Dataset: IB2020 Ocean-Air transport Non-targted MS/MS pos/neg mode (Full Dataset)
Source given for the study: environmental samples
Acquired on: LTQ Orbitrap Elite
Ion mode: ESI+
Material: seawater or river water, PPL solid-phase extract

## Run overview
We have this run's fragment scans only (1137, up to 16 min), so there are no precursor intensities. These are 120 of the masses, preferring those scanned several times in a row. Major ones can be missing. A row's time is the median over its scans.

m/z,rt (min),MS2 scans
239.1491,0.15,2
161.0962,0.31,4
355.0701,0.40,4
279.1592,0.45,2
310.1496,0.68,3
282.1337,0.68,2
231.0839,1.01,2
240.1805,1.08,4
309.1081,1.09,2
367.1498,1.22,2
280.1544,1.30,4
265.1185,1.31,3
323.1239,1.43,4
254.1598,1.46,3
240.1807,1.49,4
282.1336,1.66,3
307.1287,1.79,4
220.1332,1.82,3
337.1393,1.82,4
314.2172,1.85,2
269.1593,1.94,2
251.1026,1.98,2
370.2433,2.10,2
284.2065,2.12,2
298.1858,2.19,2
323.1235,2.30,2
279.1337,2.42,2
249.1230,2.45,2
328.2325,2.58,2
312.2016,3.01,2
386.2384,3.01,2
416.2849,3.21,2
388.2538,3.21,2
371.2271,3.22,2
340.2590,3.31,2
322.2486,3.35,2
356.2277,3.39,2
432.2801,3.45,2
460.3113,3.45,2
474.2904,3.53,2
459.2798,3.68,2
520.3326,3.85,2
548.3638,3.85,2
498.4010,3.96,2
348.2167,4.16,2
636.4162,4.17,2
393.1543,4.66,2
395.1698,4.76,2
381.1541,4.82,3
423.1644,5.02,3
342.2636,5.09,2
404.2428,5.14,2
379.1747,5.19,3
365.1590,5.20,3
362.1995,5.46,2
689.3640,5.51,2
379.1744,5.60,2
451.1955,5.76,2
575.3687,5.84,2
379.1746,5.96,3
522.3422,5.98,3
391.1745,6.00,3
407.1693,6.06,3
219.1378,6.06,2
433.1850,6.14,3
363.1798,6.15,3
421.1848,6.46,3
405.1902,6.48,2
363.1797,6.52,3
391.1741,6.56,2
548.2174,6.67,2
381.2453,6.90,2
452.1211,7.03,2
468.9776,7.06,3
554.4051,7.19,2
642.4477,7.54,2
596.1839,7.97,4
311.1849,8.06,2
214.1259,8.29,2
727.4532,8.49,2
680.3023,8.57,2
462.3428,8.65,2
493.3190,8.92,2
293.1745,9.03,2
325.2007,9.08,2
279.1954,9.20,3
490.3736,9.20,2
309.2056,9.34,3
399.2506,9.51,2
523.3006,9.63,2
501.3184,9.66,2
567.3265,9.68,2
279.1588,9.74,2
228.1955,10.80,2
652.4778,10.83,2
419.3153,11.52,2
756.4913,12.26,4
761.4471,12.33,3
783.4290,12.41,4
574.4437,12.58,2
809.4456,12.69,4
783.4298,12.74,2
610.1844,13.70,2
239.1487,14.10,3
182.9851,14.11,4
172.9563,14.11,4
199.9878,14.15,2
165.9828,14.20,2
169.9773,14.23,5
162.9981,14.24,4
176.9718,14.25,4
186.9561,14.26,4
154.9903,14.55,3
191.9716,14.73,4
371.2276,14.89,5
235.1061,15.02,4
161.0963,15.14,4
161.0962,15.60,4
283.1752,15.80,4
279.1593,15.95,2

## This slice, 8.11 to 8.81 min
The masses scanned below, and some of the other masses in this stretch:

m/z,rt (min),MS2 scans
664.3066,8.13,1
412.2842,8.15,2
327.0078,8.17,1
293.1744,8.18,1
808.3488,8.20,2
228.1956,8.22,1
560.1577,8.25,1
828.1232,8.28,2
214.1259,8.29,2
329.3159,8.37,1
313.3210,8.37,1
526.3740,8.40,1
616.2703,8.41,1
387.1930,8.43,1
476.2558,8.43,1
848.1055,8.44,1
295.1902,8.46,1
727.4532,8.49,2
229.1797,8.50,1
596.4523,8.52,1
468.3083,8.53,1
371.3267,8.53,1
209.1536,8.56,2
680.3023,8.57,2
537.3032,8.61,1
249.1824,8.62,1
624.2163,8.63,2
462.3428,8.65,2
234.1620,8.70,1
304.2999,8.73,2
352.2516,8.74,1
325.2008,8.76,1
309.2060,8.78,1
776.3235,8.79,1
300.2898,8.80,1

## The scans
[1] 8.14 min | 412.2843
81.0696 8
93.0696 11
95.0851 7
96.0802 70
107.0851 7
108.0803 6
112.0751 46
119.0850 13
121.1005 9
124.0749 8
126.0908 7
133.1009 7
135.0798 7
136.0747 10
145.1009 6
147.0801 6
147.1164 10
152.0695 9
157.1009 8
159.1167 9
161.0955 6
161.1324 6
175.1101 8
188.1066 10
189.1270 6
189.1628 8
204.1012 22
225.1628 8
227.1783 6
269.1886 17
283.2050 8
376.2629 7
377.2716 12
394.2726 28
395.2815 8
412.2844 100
Composition C26H38NO3+; not identified further. Estimated probability 0.99.
Peak formulas, by exact mass: 81.0696 = C6H9+; 93.0696 = C7H9+; 95.0851 = C7H11+; 96.0802 = C6H10N+; 107.0851 = C8H11+; 108.0803 = C7H10N+; 112.0751 = C6H10NO+; 119.0850 = C9H11+; 121.1005 = C9H13+; 124.0749 = C7H10NO+; 126.0908 = C7H12NO+; 133.1009 = C10H13+; 135.0798 = C9H11O+; 136.0747 = C8H10NO+; 145.1009 = C11H13+; 147.0801 = C10H11O+; 147.1164 = C11H15+; 152.0695 = C8H10NO2+; 157.1009 = C12H13+; 159.1167 = C12H15+; 161.0955 = C11H13O+; 161.1324 = C12H17+; 175.1101 = C12H15O+; 188.1066 = C12H14NO+; 189.1270 = C13H17O+; 189.1628 = C14H21+; 204.1012 = C12H14NO2+; 225.1628 = C17H21+; 227.1783 = C17H23+; 269.1886 = C19H25O+; 283.2050 = C20H27O+; 376.2629 = C26H34NO+; 394.2726 = C26H36NO2+; 412.2844 = C26H38NO3+ precursor

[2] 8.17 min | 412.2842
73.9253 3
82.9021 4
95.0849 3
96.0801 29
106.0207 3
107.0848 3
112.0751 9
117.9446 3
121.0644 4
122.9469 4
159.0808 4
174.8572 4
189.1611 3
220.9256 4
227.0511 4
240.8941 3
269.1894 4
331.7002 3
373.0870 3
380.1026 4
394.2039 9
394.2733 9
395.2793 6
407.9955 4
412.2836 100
Tentative composition C26H38NO3+. Estimated probability 0.89.
Chance of each structure for C26H37NO3 [M+H]+: 0.14 Dysolenticin J, CC1(C)C(O)CCC2(C)C3CCC4(C)C(C5=CC(=O)NC5=O)CCC4(C)C3=CCC12; 0.03 CCN(CC1C(=O)OC2CC3(C)CCCC(C)=C3CC21)CC(C)(O)c1ccccc1; 0.03 CC1=CCCC2C1(C)CCC1(C)C3=C(CC21C)C(=O)C=C(NCC(C)CCO)C3=O (in silico); 0.80 not listed
Peak formulas, by exact mass: 95.0849 = C7H11+; 96.0801 = C6H10N+; 107.0848 = C8H11+; 112.0751 = C6H10NO+; 121.0644 = C8H9O+; 269.1894 = C19H25O+; 394.2733 = C26H36NO2+; 395.2793 = C26H37NO2+•; 412.2836 = C26H38NO3+ precursor

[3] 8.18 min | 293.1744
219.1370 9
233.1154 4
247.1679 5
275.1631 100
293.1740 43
Composition C17H25O4+; not identified further. Estimated probability 0.99.
Peak formulas, by exact mass: 219.1370 = C14H19O2+; 233.1154 = C14H17O3+; 247.1679 = C16H23O2+; 275.1631 = C17H23O3+; 293.1740 = C17H25O4+ precursor

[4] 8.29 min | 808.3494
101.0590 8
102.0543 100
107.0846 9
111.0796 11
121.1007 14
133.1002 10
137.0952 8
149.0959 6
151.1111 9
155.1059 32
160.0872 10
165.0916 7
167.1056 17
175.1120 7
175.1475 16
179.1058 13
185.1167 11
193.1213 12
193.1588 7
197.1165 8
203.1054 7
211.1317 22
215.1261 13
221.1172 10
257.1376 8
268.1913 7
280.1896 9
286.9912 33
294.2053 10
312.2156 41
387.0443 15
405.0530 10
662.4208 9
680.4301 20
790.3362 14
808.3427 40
Mass differences fit H2O to 790.3362. Low-mass fragments fit 155.1059 C9H15O2+, 151.1111 C10H15O+, 149.0959 C10H13O+, 137.0952 C9H13O+, 133.1002 C10H13+, 121.1007 C9H13+, 111.0796 C7H11O+, 107.0846 C8H11+, 102.0543 C4H8NO2+, 101.0590 C5H9O2+. No confident formula. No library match.

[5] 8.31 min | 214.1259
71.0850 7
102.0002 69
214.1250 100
Best structure, with high confidence: Octhilinone, CCCCCCCCn1sccc1=O (C11H19NOS, [M+H]+). Estimated probability 0.97.
Chance of each structure for C11H19NOS [M+H]+: 0.97 Octhilinone, CCCCCCCCn1sccc1=O; 0.03 not listed
Peak formulas, by exact mass: 71.0850 = C5H11+; 102.0002 = C3H4NOS+; 214.1250 = C11H20NOS+ precursor

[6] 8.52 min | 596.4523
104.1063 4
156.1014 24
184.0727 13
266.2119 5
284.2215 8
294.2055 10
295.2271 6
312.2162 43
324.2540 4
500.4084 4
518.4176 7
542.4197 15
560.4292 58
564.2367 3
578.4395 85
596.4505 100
Composition C34H62NO7+; not identified further. Estimated probability 0.91.
Peak formulas, by exact mass: 104.1063 = C5H14NO+; 156.1014 = C8H14NO2+; 284.2215 = C16H30NO3+; 294.2055 = C17H28NO3+; 312.2162 = C17H30NO4+; 500.4084 = C32H54NO3+; 518.4176 = C32H56NO4+; 542.4197 = C34H56NO4+; 560.4292 = C34H58NO5+; 578.4395 = C34H60NO6+; 596.4505 = C34H62NO7+ precursor

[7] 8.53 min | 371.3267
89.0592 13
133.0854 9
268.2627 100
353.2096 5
Composition C21H43N2O3+; not identified further. Estimated probability 0.99.
Peak formulas, by exact mass: 268.2627 = C17H34NO+

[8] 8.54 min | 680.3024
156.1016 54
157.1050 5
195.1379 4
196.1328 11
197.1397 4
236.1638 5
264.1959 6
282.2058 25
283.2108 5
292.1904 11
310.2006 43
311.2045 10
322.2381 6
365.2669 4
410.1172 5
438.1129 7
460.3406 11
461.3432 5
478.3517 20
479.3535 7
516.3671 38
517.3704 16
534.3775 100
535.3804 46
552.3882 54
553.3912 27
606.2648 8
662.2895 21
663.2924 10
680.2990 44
Mass differences fit H2O to 662.2895. Low-mass fragments fit 156.1016 C8H14NO2+. No confident formula. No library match.

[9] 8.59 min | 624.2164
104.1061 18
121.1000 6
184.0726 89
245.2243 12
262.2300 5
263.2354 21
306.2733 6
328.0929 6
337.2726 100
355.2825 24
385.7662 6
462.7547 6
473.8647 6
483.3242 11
Low-mass fragments fit 121.1000 C9H13+, 104.1061 C5H14NO+. Often a marker: 104.1061 (choline); isomers are possible. No confident formula. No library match.

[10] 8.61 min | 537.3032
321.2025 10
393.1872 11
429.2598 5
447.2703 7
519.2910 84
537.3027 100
Likely formula C27H46O9 ([M+Na]+, ion C27H46NaO9+). Estimated probability 0.98.
Peak formulas, by exact mass: 321.2025 = C17H30NaO4+; 393.1872 = C19H30NaO7+; 429.2598 = C24H38NaO5+; 447.2703 = C24H40NaO6+; 519.2910 = C27H44NaO8+; 537.3027 = C27H46NaO9+ precursor

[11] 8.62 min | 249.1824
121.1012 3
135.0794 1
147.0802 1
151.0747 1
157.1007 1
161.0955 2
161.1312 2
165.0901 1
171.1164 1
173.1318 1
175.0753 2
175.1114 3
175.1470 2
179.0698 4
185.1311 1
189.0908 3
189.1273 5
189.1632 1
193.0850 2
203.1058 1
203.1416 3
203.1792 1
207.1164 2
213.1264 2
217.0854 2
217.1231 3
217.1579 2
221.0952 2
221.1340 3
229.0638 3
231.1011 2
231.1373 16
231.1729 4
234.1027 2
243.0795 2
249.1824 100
Composition C14H26NaO2+; not identified further. This ion alone may not settle the call.

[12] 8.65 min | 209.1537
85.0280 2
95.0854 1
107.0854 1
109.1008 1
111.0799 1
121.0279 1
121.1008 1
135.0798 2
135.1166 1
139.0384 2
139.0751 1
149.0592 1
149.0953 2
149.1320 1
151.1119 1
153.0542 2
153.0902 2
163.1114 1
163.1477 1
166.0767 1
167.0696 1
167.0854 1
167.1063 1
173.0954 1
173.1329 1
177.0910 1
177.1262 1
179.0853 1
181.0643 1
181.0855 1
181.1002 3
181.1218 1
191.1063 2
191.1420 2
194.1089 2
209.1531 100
Likely formula C13H20O2 ([M+H]+, ion C13H21O2+). Estimated probability 0.79.
Peak formulas, by exact mass: 85.0280 = C4H5O2+; 95.0854 = C7H11+; 107.0854 = C8H11+; 109.1008 = C8H13+; 111.0799 = C7H11O+; 121.1008 = C9H13+; 135.0798 = C9H11O+; 135.1166 = C10H15+; 139.0751 = C8H11O2+; 149.0953 = C10H13O+; 149.1320 = C11H17+; 151.1119 = C10H15O+; 153.0902 = C9H13O2+; 163.1114 = C11H15O+; 163.1477 = C12H19+; 167.1063 = C10H15O2+; 177.1262 = C12H17O+; 181.1218 = C11H17O2+; 191.1420 = C13H19O+; 209.1531 = C13H21O2+ precursor

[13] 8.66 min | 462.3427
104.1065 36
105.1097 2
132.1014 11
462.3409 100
Tentatively LDGCC 14:0, CCCCCCCCCCCCCC(=O)OCC(O)COC(OCC[N+](C)(C)C)C(=O)[O-] or a related isomer (C24H47NO7, [M+H]+). Estimated probability 0.63.
Peak formulas, by exact mass: 104.1065 = C5H14NO+; 132.1014 = C6H14NO2+; 462.3409 = C24H48NO7+ precursor

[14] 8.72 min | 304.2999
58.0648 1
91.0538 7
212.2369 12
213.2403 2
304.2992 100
Benzododecinium, CCCCCCCCCCCC[N+](C)(C)Cc1ccccc1 or a close isomer (C21H38N, [M]+). Estimated probability 0.96. Likely class: Benzene and substituted derivatives.
Peak formulas, by exact mass: 58.0648 = C3H8N+; 91.0538 = C7H7+; 212.2369 = C14H30N+; 304.2992 = C21H38N+ precursor

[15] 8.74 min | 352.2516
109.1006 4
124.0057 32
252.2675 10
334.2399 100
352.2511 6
Likely formula C17H37NO4S ([M+H]+, ion C17H38NO4S+). Estimated probability 0.97. Likely class: Organic sulfonic acids and derivatives.
Peak formulas, by exact mass: 109.1006 = C8H13+; 124.0057 = C2H6NO3S+; 252.2675 = C17H34N+; 334.2399 = C17H36NO3S+; 352.2511 = C17H38NO4S+ precursor

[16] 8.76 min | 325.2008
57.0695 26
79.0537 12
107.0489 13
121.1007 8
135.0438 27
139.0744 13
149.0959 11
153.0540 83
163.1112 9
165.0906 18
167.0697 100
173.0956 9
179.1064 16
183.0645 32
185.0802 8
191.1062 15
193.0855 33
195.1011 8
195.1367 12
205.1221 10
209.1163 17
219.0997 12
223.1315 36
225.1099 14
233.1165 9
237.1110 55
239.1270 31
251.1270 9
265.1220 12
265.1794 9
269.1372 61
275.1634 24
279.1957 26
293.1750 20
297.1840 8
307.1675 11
Composition C18H29O5+; not identified further. Estimated probability 0.99.
Peak formulas, by exact mass: 57.0695 = C4H9+; 79.0537 = C6H7+; 107.0489 = C7H7O+; 121.1007 = C9H13+; 135.0438 = C8H7O2+; 139.0744 = C8H11O2+; 149.0959 = C10H13O+; 153.0540 = C8H9O3+; 163.1112 = C11H15O+; 165.0906 = C10H13O2+; 167.0697 = C9H11O3+; 173.0956 = C12H13O+; 179.1064 = C11H15O2+; 183.0645 = C9H11O4+; 185.0802 = C9H13O4+; 191.1062 = C12H15O2+; 193.0855 = C11H13O3+; 195.1011 = C11H15O3+; 195.1367 = C12H19O2+; 205.1221 = C13H17O2+; 209.1163 = C12H17O3+; 223.1315 = C13H19O3+; 237.1110 = C13H17O4+; 239.1270 = C13H19O4+; 251.1270 = C14H19O4+; 265.1794 = C16H25O3+; 269.1372 = C14H21O5+; 275.1634 = C17H23O3+

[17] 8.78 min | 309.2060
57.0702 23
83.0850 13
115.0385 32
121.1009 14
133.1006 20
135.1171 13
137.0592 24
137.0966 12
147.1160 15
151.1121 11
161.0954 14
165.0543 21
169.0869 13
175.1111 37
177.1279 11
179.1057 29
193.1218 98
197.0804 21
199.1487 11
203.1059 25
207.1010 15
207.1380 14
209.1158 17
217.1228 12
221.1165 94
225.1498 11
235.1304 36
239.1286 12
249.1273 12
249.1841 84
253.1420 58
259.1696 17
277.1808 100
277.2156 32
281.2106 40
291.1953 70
Likely formula C18H28O4 ([M+H]+, ion C18H29O4+). Estimated probability 0.74.
Peak formulas, by exact mass: 57.0702 = C4H9+; 83.0850 = C6H11+; 115.0385 = C5H7O3+; 121.1009 = C9H13+; 133.1006 = C10H13+; 135.1171 = C10H15+; 137.0592 = C8H9O2+; 147.1160 = C11H15+; 161.0954 = C11H13O+; 165.0543 = C9H9O3+; 175.1111 = C12H15O+; 179.1057 = C11H15O2+; 193.1218 = C12H17O2+; 197.0804 = C10H13O4+; 207.1010 = C12H15O3+; 209.1158 = C12H17O3+; 221.1165 = C13H17O3+; 249.1841 = C16H25O2+; 253.1420 = C14H21O4+; 281.2106 = C17H29O3+

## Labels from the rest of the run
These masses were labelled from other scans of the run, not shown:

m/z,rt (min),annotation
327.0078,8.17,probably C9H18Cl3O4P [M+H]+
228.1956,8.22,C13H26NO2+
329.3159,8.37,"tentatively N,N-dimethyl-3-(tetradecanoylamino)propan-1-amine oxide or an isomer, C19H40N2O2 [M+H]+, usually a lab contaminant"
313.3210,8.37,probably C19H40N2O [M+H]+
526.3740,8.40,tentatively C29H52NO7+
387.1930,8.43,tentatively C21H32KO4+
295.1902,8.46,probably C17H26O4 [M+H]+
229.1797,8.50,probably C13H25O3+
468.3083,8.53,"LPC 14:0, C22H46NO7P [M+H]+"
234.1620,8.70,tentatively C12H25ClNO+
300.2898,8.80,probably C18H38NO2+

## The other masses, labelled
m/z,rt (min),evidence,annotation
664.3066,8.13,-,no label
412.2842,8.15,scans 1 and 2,C26H38NO3+
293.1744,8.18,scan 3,C17H25O4+
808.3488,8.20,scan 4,no label
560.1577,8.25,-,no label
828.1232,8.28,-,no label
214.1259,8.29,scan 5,"Octhilinone, C11H19NOS [M+H]+, usually a lab contaminant"
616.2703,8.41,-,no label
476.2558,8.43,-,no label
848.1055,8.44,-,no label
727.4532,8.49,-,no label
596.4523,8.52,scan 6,C34H62NO7+
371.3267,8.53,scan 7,C21H43N2O3+
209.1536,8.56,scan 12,probably C13H20O2 [M+H]+
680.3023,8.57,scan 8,no label
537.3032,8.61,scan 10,probably C27H46O9 [M+Na]+
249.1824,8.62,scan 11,probably C14H26NaO2+
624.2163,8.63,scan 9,no label
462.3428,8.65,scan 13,"tentatively LDGCC 14:0 or an isomer, C24H47NO7 [M+H]+"
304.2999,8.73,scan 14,"Benzododecinium or an isomer, C21H38N [M]+, usually a lab contaminant"
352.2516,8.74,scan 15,probably C17H37NO4S [M+H]+
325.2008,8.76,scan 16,C18H29O5+
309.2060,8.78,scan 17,probably C18H28O4 [M+H]+
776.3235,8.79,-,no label